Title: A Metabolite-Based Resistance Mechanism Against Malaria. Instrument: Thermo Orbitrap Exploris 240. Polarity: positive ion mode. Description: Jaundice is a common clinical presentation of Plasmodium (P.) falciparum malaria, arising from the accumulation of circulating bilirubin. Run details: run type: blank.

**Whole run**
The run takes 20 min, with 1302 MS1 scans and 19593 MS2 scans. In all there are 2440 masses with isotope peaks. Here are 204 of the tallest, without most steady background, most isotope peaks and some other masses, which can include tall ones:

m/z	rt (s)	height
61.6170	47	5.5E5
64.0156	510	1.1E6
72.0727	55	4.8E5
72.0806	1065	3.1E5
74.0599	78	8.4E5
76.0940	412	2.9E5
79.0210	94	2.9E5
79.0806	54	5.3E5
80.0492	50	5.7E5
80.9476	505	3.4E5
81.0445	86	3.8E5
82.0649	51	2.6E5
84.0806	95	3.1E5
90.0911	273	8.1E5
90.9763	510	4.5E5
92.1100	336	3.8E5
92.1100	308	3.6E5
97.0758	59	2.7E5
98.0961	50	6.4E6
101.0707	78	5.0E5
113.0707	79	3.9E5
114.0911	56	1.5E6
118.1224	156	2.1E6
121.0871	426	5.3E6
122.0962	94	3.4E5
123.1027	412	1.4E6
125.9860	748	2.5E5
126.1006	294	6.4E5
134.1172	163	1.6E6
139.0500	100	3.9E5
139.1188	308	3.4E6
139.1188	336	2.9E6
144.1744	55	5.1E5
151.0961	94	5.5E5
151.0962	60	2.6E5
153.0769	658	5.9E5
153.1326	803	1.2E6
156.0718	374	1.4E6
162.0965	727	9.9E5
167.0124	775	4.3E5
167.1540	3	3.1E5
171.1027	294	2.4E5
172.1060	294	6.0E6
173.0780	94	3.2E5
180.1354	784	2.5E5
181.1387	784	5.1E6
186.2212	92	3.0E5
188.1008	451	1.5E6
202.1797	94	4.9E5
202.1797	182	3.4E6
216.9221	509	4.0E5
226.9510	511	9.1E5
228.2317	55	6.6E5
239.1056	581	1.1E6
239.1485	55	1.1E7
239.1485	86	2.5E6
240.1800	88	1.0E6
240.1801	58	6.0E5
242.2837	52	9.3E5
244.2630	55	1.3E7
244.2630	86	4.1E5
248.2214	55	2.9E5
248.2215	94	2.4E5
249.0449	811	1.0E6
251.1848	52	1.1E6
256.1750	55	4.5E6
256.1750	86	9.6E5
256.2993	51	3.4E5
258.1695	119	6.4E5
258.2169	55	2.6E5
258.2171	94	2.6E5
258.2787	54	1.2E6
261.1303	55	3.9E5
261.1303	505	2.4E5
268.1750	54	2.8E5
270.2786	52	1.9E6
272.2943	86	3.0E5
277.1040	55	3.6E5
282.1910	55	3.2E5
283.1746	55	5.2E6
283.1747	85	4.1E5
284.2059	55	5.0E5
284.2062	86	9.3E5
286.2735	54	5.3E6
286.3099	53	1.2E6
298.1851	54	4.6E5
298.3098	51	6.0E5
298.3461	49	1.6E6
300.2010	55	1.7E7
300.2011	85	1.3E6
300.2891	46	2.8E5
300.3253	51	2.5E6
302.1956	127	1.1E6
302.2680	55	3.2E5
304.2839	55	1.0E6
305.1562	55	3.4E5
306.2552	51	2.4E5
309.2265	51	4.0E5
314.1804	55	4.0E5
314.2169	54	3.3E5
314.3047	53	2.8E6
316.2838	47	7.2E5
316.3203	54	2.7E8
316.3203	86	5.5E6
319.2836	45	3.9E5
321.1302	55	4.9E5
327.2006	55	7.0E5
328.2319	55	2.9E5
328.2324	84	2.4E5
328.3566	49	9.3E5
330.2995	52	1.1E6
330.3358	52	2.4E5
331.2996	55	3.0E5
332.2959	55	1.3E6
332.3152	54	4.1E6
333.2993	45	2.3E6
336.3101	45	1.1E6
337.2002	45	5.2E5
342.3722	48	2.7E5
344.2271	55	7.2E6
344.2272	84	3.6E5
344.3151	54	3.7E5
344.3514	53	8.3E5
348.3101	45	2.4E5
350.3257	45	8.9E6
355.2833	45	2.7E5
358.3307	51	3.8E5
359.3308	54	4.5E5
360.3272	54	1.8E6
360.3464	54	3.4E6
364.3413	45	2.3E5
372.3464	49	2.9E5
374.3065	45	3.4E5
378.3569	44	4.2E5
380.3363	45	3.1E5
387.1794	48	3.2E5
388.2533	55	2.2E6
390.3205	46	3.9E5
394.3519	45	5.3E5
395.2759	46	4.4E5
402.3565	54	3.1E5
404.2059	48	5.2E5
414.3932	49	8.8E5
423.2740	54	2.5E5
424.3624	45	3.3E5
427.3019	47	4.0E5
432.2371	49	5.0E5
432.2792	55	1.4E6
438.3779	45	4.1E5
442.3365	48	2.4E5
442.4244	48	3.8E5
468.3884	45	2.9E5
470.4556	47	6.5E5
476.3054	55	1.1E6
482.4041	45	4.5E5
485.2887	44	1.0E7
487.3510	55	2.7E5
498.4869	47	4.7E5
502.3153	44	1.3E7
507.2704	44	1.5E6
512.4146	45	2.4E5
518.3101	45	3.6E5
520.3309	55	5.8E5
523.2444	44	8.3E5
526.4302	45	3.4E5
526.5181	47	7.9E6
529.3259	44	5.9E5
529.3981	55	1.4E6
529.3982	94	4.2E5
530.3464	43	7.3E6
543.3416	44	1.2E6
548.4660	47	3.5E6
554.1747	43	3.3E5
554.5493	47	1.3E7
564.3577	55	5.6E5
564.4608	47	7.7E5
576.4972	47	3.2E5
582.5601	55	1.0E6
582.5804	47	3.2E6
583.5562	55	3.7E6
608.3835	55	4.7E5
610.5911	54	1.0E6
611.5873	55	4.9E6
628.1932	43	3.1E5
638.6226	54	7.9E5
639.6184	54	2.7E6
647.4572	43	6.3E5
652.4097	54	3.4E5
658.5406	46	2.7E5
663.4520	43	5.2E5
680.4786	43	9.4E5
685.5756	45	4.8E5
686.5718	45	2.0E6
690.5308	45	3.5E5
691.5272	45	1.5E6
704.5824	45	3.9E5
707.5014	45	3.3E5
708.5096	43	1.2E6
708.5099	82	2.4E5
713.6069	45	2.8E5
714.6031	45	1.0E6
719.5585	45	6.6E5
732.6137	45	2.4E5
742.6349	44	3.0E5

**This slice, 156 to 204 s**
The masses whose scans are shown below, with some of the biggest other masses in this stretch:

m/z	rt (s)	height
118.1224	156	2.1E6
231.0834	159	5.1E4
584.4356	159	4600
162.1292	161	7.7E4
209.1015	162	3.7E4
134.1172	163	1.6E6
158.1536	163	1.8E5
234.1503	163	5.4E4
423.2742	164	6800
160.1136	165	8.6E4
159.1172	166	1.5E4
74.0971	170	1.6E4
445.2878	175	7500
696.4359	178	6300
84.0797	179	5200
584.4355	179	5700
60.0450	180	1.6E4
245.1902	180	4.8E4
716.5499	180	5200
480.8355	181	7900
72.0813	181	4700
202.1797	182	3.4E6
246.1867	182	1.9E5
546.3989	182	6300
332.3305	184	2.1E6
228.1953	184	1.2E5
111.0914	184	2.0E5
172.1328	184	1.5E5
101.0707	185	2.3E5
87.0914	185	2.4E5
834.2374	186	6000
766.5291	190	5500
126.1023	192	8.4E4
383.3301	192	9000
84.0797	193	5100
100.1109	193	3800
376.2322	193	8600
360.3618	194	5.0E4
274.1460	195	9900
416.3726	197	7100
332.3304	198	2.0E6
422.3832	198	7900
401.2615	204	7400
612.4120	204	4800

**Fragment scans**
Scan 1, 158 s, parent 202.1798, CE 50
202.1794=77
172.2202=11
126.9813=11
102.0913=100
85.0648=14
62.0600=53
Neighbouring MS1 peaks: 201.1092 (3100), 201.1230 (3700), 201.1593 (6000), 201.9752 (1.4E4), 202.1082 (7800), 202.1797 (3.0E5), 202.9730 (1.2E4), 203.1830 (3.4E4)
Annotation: Likely 4-Hydroxy-1-(2-hydroxyethyl)-2,2,6,6-tetramethylpiperidine, CC1(C)CC(O)CC(C)(C)N1CCO or a close isomer (C11H23NO2, [M+H]+). Estimated probability 0.72.
Annotated peaks:
  62.0600 = C2H8NO+
  85.0648 = C5H9O+
  102.0913 = C5H12NO+
  202.1794 = C11H24NO2+ precursor
Structure candidates for C11H23NO2 [M+H]+, most likely first:
  4-Hydroxy-1-(2-hydroxyethyl)-2,2,6,6-tetramethylpiperidine, CC1(C)CC(O)CC(C)(C)N1CCO 39%
  none of these 61%

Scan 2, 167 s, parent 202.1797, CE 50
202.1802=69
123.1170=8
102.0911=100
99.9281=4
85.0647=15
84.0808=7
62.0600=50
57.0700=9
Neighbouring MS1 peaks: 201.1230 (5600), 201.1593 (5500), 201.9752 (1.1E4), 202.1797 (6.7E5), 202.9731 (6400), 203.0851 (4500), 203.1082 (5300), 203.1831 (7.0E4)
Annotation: Level 2: 4-Hydroxy-1-(2-hydroxyethyl)-2,2,6,6-tetramethylpiperidine | C11H23NO2 | [M+H]+ | CC1(C)CC(O)CC(C)(C)N1CCO.
Annotated peaks:
  57.0700 = C4H9+
  62.0600 = C2H8NO+
  84.0808 = C5H10N+ tetrahydropyridinium (piperidine type)
  85.0647 = C5H9O+
  102.0911 = C5H12NO+
  123.1170 = C9H15+
  202.1802 = C11H24NO2+ precursor

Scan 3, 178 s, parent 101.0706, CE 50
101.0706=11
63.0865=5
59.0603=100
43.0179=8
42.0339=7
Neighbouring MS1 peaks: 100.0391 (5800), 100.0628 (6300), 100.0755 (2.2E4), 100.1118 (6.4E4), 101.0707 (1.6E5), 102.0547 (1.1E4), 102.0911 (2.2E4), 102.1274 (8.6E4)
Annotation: Likely formula C4H8N2O ([M+H]+, ion C4H9N2O+). Estimated probability 0.99.
Annotated peaks:
  42.0339 = C2H4N+ loss of C2H5NO
  43.0179 = C2H3O+ loss of C2H6N2
  59.0603 = C2H7N2+ loss of C2H2O
  101.0706 = C4H9N2O+ precursor

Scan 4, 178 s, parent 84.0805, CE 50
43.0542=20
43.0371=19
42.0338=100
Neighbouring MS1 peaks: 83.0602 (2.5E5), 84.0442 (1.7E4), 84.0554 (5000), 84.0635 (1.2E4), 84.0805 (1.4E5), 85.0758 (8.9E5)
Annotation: Composition C5H10N+; not identified further. May be an in-source fragment. Estimated probability 0.91.
Annotated peaks:
  42.0338 = C2H4N+ loss of C3H6
  43.0542 = C3H7+ loss of C2H3N

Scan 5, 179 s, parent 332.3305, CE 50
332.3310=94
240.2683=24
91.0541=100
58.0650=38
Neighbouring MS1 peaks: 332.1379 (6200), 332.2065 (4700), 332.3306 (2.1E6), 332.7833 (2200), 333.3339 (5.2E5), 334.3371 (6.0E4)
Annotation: Benzyl-dimethyl-tetradecylammonium, CCCCCCCCCCCCCC[N+](C)(C)Cc1ccccc1 or a close isomer (C23H42N, [M]+). Estimated probability 0.97.
Annotated peaks:
  58.0650 = C3H8N+
  91.0541 = C7H7+
  240.2683 = C16H34N+ loss of C7H8
  332.3310 = C23H42N+ precursor

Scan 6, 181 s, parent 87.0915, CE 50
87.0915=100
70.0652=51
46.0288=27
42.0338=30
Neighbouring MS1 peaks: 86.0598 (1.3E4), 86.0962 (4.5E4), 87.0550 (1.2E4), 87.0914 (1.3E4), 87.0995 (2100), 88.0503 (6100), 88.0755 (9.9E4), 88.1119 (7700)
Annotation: Likely formula C4H10N2 ([M+H]+, ion C4H11N2+). Estimated probability 0.95.
Annotated peaks:
  42.0338 = C2H4N+ loss of C2H7N
  70.0652 = C4H8N+ loss of NH3
  87.0915 = C4H11N2+ precursor
Structure candidates for C4H10N2 [M+H]+, most likely first:
  N'-ethylethene-1,2-diamine, CCNC=CN 8%
  Piperazine, C1CNCCN1 8%
  N'-ethylethanimidamide, CCN=C(C)N 4%
  none of these 80%

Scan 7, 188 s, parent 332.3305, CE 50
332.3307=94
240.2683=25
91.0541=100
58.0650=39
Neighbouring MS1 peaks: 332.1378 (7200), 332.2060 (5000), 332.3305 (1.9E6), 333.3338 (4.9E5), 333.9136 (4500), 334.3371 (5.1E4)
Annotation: Benzyl-dimethyl-tetradecylammonium, CCCCCCCCCCCCCC[N+](C)(C)Cc1ccccc1 or a close isomer (C23H42N, [M]+). Estimated probability 0.97. Class: Benzene and substituted derivatives.
Annotated peaks:
  58.0650 = C3H8N+
  91.0541 = C7H7+
  240.2683 = C16H34N+ loss of C7H8
  332.3307 = C23H42N+ precursor

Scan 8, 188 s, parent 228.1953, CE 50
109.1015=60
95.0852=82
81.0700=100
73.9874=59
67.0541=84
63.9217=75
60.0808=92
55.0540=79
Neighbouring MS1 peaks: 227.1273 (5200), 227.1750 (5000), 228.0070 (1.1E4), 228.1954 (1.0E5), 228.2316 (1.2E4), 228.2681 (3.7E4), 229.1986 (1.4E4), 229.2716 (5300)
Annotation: Composition C13H26NO2+; not identified further. Estimated probability 1.00.
Annotated peaks:
  55.0540 = C4H7+
  60.0808 = C3H10N+
  67.0541 = C5H7+
  81.0700 = C6H9+
  95.0852 = C7H11+
  109.1015 = C8H13+

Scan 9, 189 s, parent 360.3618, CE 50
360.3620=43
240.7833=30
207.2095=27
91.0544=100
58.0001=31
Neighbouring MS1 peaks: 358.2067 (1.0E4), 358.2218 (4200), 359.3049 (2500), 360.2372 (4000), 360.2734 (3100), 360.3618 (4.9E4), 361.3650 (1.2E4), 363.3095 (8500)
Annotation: Composition C25H46N+; not identified further. Estimated probability 1.00. Class: Benzene and substituted derivatives.
Annotated peaks:
  91.0544 = C7H7+
  360.3620 = C25H46N+ precursor

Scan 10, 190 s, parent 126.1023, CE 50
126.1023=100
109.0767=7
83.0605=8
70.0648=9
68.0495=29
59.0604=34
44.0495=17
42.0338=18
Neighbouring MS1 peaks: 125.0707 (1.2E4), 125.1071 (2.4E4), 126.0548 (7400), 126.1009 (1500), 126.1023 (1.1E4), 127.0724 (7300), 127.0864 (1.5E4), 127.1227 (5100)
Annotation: Likely formula C6H11N3 ([M+H]+, ion C6H12N3+). Estimated probability 0.97.
Annotated peaks:
  42.0338 = C2H4N+ loss of C4H8N2
  44.0495 = C2H6N+ loss of C4H6N2
  59.0604 = C2H7N2+ loss of C4H5N
  68.0495 = C4H6N+ loss of C2H6N2
  70.0648 = C4H8N+ loss of C2H4N2
  83.0605 = C4H7N2+ loss of C2H5N
  109.0767 = C6H9N2+ loss of NH3
  126.1023 = C6H12N3+ precursor

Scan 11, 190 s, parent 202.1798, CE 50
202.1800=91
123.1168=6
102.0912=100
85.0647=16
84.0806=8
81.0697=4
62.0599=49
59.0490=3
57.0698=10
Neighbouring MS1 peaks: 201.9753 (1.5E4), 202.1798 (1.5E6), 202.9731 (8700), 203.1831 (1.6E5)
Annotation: 4-Hydroxy-1-(2-hydroxyethyl)-2,2,6,6-tetramethylpiperidine, C11H23NO2, [M+H]+, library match (level 2). SMILES CC1(C)CC(O)CC(C)(C)N1CCO.
Annotated peaks:
  57.0698 = C4H9+
  59.0490 = C3H7O+
  62.0599 = C2H8NO+
  81.0697 = C6H9+
  84.0806 = C5H10N+ tetrahydropyridinium (piperidine type)
  85.0647 = C5H9O+
  102.0912 = C5H12NO+
  123.1168 = C9H15+
  202.1800 = C11H24NO2+ precursor

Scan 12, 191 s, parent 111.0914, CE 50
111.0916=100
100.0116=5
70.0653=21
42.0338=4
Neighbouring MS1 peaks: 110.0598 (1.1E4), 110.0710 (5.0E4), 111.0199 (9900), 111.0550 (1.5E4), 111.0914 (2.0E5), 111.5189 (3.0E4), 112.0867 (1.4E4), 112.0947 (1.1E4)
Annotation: Composition C6H11N2+; not identified further. Estimated probability 0.99.
Annotated peaks:
  42.0338 = C2H4N+ loss of C4H7N
  70.0653 = C4H8N+ loss of C2H3N
  111.0916 = C6H11N2+ precursor

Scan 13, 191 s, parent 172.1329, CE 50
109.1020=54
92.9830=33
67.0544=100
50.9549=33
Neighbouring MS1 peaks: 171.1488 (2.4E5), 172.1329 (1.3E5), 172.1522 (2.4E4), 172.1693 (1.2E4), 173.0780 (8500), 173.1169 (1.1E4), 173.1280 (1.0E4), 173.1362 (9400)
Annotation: Composition C9H18NO2+; not identified further. Estimated probability 0.99.
Annotated peaks:
  67.0544 = C5H7+
  109.1020 = C8H13+ loss of CH5NO2

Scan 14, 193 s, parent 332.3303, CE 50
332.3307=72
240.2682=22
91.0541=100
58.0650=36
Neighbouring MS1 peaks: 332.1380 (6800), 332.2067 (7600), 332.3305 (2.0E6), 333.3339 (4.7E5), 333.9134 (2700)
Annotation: Benzyl-dimethyl-tetradecylammonium, CCCCCCCCCCCCCC[N+](C)(C)Cc1ccccc1 or a close isomer (C23H42N, [M]+). Estimated probability 0.97. Class: Benzene and substituted derivatives.
Annotated peaks:
  58.0650 = C3H8N+
  91.0541 = C7H7+
  240.2682 = C16H34N+ loss of C7H8
  332.3307 = C23H42N+ precursor

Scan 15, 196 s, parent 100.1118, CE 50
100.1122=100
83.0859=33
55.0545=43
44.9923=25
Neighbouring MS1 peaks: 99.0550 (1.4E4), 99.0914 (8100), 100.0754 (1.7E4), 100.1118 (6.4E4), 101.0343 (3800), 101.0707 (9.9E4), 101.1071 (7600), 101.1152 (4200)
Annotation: Composition C6H14N+; not identified further. Estimated probability 1.00.
Annotated peaks:
  55.0545 = C4H7+ loss of C2H7N
  83.0859 = C6H11+ loss of NH3
  100.1122 = C6H14N+ precursor

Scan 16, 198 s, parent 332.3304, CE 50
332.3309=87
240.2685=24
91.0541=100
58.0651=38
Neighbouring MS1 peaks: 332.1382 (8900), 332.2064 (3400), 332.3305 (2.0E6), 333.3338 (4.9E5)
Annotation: Benzyl-dimethyl-tetradecylammonium, CCCCCCCCCCCCCC[N+](C)(C)Cc1ccccc1 or a close isomer (C23H42N, [M]+). Estimated probability 0.97. Class: Benzene and substituted derivatives.
Annotated peaks:
  58.0651 = C3H8N+
  91.0541 = C7H7+
  240.2685 = C16H34N+ loss of C7H8
  332.3309 = C23H42N+ precursor

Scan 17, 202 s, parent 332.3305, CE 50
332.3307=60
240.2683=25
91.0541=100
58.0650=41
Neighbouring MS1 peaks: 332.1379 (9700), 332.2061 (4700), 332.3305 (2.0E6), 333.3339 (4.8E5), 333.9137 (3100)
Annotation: Benzyl-dimethyl-tetradecylammonium, CCCCCCCCCCCCCC[N+](C)(C)Cc1ccccc1 or a close isomer (C23H42N, [M]+). Estimated probability 0.97. Class: Benzene and substituted derivatives.
Annotated peaks:
  58.0650 = C3H8N+
  91.0541 = C7H7+
  240.2683 = C16H34N+ loss of C7H8
  332.3307 = C23H42N+ precursor

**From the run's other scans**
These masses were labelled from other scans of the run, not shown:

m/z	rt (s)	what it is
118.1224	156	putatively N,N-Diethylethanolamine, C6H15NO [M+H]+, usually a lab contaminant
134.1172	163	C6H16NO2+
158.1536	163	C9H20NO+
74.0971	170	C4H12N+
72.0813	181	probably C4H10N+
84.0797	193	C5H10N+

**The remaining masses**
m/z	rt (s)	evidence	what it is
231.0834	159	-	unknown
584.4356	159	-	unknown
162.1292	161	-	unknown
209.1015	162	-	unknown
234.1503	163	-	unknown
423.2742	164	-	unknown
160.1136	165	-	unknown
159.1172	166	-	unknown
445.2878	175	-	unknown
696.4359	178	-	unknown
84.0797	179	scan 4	C5H10N+
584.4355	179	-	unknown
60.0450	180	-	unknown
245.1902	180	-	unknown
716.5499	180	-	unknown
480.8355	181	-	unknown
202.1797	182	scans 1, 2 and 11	likely 4-Hydroxy-1-(2-hydroxyethyl)-2,2,6,6-tetramethylpiperidine or an isomer, C11H23NO2 [M+H]+, usually a lab contaminant
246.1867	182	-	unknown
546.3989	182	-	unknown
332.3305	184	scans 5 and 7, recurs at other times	Benzyl-dimethyl-tetradecylammonium or an isomer, C23H42N [M]+, usually a lab contaminant (perhaps background, or a peak's tail)
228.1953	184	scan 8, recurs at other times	C13H26NO2+ (perhaps background, or a peak's tail)
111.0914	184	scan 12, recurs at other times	C6H11N2+ (perhaps background, or a peak's tail)
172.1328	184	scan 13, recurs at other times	C9H18NO2+ (perhaps background, or a peak's tail)
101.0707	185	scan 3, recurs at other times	probably C4H8N2O [M+H]+ (perhaps background, or a peak's tail)
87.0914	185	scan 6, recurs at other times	probably C4H10N2 [M+H]+ (perhaps background, or a peak's tail)
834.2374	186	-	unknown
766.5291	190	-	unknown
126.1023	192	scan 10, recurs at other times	probably C6H11N3 [M+H]+ (perhaps background, or a peak's tail)
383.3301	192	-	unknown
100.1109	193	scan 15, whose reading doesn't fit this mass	unknown
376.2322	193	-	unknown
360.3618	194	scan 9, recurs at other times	C25H46N+ (perhaps background, or a peak's tail)
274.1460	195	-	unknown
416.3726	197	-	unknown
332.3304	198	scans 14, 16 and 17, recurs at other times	Benzyl-dimethyl-tetradecylammonium or an isomer, C23H42N [M]+, usually a lab contaminant (perhaps background, or a peak's tail)
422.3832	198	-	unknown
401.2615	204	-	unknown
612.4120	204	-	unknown